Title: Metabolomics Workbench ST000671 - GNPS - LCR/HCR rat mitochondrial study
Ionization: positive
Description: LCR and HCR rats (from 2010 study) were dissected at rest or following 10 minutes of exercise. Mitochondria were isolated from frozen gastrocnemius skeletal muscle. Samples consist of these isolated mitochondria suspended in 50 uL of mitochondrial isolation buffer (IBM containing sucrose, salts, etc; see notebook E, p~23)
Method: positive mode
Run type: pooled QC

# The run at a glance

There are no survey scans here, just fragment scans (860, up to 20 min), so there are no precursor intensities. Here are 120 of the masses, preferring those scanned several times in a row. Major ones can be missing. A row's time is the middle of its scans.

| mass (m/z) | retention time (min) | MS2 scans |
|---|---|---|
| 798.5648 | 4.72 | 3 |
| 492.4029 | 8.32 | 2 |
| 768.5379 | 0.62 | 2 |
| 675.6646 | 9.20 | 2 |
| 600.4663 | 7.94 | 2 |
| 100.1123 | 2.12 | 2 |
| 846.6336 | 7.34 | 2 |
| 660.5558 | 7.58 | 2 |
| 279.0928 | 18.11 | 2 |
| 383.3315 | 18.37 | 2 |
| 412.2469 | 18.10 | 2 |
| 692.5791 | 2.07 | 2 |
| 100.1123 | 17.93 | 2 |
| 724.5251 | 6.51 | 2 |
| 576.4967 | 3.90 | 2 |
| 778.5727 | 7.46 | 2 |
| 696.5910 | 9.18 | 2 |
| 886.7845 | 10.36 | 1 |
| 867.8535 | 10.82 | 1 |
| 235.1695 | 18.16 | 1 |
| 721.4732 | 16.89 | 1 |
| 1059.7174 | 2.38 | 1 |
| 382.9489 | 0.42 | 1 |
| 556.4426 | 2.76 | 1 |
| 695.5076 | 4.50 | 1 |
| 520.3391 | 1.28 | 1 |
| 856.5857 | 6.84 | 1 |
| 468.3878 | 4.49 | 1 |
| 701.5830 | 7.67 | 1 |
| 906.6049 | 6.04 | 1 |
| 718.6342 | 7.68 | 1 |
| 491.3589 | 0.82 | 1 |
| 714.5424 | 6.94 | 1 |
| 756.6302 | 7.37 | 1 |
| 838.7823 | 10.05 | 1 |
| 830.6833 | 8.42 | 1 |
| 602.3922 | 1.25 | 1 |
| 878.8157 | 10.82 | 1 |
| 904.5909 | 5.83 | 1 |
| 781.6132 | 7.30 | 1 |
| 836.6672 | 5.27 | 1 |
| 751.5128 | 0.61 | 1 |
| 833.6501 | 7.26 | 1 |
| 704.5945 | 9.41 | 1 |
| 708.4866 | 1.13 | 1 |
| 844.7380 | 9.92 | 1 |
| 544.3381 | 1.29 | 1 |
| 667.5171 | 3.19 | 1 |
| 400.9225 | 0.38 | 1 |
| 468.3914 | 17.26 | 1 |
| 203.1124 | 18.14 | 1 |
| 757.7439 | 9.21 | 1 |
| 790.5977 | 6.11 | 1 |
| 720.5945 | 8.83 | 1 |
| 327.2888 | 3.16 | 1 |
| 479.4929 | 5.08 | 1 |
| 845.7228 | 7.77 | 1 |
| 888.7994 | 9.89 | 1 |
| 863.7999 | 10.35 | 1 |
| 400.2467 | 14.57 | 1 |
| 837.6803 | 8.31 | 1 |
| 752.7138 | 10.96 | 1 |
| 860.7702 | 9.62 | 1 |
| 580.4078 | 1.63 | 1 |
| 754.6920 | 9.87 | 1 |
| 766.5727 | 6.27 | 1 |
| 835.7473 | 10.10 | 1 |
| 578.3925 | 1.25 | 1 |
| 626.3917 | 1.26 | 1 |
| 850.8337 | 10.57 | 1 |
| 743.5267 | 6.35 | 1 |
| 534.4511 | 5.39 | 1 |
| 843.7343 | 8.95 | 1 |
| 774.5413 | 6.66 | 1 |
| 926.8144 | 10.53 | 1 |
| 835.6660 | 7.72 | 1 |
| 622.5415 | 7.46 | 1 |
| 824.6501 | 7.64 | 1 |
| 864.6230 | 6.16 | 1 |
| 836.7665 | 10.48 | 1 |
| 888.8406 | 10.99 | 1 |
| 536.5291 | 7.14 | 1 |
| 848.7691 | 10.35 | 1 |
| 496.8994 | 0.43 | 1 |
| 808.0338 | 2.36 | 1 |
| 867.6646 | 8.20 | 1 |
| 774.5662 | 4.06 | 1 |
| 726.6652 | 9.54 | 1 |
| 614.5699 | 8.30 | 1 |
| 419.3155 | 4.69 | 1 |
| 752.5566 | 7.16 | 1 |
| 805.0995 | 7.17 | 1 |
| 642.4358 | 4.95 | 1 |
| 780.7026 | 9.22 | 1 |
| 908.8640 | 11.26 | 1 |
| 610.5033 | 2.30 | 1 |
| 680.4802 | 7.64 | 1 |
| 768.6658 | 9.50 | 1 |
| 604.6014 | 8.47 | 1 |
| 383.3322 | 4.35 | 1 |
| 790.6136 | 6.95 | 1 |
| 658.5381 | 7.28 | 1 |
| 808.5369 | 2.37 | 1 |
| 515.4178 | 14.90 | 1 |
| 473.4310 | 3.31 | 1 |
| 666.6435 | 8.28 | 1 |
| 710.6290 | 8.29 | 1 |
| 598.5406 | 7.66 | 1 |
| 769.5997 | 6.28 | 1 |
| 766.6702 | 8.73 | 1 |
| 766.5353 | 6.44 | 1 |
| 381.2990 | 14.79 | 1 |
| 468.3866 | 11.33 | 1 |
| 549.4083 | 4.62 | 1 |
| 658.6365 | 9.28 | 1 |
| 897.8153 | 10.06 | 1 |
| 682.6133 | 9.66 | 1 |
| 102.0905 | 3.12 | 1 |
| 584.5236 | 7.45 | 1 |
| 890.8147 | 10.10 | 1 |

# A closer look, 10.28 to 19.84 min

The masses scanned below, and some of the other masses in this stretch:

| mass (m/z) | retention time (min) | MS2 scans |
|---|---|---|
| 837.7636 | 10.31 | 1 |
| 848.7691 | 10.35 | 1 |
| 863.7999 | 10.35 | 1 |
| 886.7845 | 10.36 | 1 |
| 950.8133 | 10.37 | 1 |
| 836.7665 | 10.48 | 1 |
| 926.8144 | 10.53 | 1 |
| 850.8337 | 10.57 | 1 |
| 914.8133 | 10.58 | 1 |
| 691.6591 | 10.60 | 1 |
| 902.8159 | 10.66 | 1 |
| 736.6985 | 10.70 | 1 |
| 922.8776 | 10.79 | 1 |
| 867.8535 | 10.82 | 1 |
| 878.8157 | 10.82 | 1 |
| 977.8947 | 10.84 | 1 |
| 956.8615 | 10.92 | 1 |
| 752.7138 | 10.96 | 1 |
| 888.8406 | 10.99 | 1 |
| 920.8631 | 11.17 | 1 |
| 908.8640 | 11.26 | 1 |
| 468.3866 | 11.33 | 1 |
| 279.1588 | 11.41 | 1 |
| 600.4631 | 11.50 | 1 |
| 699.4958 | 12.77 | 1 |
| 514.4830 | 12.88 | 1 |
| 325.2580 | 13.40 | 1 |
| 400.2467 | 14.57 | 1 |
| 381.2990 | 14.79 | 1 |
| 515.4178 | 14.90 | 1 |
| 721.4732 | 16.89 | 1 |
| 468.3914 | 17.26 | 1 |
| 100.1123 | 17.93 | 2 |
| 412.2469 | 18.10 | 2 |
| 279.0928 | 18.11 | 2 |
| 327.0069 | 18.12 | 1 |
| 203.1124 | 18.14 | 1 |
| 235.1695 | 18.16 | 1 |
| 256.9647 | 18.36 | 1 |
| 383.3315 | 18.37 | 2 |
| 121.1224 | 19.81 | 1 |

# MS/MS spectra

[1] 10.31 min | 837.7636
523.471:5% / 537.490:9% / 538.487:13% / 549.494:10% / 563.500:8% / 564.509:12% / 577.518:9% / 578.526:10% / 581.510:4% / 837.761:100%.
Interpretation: Ion formula C51H101N2O6+; adduct and structure open. This ion alone may not settle the call.
Assigned peaks:
837.761 C51H101N2O6+ (precursor)
537.490 C34H65O4+
523.471 C33H63O4+

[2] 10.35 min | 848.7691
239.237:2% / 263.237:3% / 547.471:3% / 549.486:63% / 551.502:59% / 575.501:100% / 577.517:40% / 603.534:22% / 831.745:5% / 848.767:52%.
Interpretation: Level 3: TG 50:2 | C53H98O6 | [M+NH4]+. Only the total of carbons and double bonds is known.
Assigned peaks:
848.767 C53H102NO6+ (precursor)
831.745 C53H99O6+ (loss of NH3)
603.534 C39H71O4+
577.517 C37H69O4+
575.501 C37H67O4+
551.502 C35H67O4+
549.486 C35H65O4+

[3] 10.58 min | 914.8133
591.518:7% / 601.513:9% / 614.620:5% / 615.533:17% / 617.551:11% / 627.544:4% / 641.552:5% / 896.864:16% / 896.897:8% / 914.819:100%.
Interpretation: Ion formula C58H108NO6+; adduct and structure open.

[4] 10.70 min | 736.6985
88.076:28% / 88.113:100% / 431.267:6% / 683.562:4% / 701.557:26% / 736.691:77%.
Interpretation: Low-mass fragments fit 88.113 C5H14N+, 88.076 C4H10NO+. Formula candidates: C50H90NO2+ 0.44. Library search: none.

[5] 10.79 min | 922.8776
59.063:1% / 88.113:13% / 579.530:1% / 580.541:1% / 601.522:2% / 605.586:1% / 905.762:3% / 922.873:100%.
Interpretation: Best ion formula, uncertain: C58H116NO6+.

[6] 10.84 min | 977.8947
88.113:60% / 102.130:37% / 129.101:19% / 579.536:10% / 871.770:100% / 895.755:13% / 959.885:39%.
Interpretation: Losses from the precursor: H2O to 959.885. Low-mass fragments fit 88.113 C5H14N+. Formula: undetermined. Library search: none.

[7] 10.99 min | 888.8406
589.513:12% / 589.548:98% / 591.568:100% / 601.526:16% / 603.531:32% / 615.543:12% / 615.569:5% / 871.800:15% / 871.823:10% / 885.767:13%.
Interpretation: Best ion formula, uncertain: C57H110NO5+. This ion alone may not settle the call.

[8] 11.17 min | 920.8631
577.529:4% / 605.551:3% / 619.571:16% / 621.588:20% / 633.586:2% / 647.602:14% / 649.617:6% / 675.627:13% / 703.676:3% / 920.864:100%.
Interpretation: Best ion formula, uncertain: C58H114NO6+. The call may need more than this one scan.

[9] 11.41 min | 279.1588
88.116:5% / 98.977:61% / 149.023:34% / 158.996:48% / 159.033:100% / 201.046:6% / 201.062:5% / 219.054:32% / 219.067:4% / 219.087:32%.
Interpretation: Reads as calcium adduct ion (CaC10H27N2O4+).

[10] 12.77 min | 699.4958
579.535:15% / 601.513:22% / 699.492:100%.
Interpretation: Likely formula C37H73O8P ([M+Na]+, ion C37H73NaO8P+). Likely class: Glycerophospholipids.
Assigned peaks:
699.492 C37H73NaO8P+ (precursor)
601.513 C37H70NaO4+ (loss of H3PO4)
579.535 C35H72NaO4+

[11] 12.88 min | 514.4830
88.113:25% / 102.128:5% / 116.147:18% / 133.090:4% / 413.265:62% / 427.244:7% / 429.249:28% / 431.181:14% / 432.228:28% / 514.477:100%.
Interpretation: Low-mass fragments fit 102.128 C6H16N+, 88.113 C5H14N+. Formula: undetermined. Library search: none.

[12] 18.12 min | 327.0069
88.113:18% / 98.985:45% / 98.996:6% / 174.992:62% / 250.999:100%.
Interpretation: Best ion formula, uncertain: C9H19Cl3O4P+.
Candidates for C9H18Cl3O4P [M+H]+, with the chance of each:
Tris(2-chloropropyl) phosphate, CC(Cl)COP(=O)(OCC(C)Cl)OCC(C)Cl 32%
Tris(1-chloro-2-propyl)phosphate, CC(CCl)OP(=O)(OC(C)CCl)OC(C)CCl 17%
bis(1-chloropropan-2-yl) 2-chloropropyl phosphate, CC(Cl)COP(=O)(OC(C)CCl)OC(C)CCl 6%
1-chloropropan-2-yl bis(2-chloropropyl) phosphate, CC(Cl)COP(=O)(OCC(C)Cl)OC(C)CCl 4%
Tris(3-chloropropyl) phosphate, O=P(OCCCCl)(OCCCCl)OCCCCl 4%
none of these 37%

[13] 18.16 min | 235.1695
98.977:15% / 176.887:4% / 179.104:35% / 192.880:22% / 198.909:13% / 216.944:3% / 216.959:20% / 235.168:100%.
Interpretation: Best ion formula, uncertain: C15H23O2+. This scan alone may not settle the call.

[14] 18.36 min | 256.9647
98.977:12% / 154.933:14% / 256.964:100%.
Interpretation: Likely inorganic or metal-containing ion. This scan alone may not settle the call.

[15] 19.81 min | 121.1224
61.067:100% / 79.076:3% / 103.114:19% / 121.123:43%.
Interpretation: Best ion formula, uncertain: C6H17O2+. Some main peaks are unassigned, so the spectrum may be mixed.

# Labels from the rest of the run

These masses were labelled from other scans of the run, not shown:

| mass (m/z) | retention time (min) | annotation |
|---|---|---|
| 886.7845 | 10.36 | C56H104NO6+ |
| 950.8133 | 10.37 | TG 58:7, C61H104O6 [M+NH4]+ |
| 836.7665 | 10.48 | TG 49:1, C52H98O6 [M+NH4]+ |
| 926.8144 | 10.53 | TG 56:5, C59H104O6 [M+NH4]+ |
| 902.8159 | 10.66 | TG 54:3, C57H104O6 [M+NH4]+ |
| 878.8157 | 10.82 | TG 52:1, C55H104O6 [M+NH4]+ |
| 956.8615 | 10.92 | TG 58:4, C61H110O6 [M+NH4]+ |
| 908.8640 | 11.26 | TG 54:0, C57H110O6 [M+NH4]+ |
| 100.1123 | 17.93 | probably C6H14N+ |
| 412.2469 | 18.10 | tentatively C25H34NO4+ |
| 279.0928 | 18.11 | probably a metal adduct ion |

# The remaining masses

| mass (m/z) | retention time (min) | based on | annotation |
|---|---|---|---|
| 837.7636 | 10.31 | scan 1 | probably C51H101N2O6+ |
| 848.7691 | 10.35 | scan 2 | TG 50:2, C53H98O6 [M+NH4]+ |
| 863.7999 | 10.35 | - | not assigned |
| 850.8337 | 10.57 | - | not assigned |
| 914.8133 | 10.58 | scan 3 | probably C58H108NO6+ |
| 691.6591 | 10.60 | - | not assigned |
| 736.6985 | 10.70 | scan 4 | not assigned |
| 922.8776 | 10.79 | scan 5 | tentatively C58H116NO6+ |
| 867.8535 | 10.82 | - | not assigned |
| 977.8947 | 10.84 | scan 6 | not assigned |
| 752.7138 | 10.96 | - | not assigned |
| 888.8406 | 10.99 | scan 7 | tentatively C57H110NO5+ |
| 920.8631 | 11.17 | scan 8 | tentatively C58H114NO6+ |
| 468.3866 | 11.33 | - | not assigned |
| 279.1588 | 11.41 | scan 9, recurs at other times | probably a calcium adduct ion (perhaps background, or a peak's tail) |
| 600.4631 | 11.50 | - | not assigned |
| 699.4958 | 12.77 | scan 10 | probably C37H73O8P [M+Na]+ |
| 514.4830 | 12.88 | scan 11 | not assigned |
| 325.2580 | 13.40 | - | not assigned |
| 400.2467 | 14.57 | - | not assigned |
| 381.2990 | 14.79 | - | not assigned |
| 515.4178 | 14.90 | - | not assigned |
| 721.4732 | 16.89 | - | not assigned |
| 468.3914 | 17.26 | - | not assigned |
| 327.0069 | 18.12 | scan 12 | tentatively C9H19Cl3O4P+ |
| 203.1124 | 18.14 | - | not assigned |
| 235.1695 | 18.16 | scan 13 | tentatively C15H23O2+ |
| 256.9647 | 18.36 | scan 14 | probably an inorganic or metal-containing ion |
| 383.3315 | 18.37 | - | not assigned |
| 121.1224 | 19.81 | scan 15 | tentatively C6H17O2+ (the spectrum may be mixed) |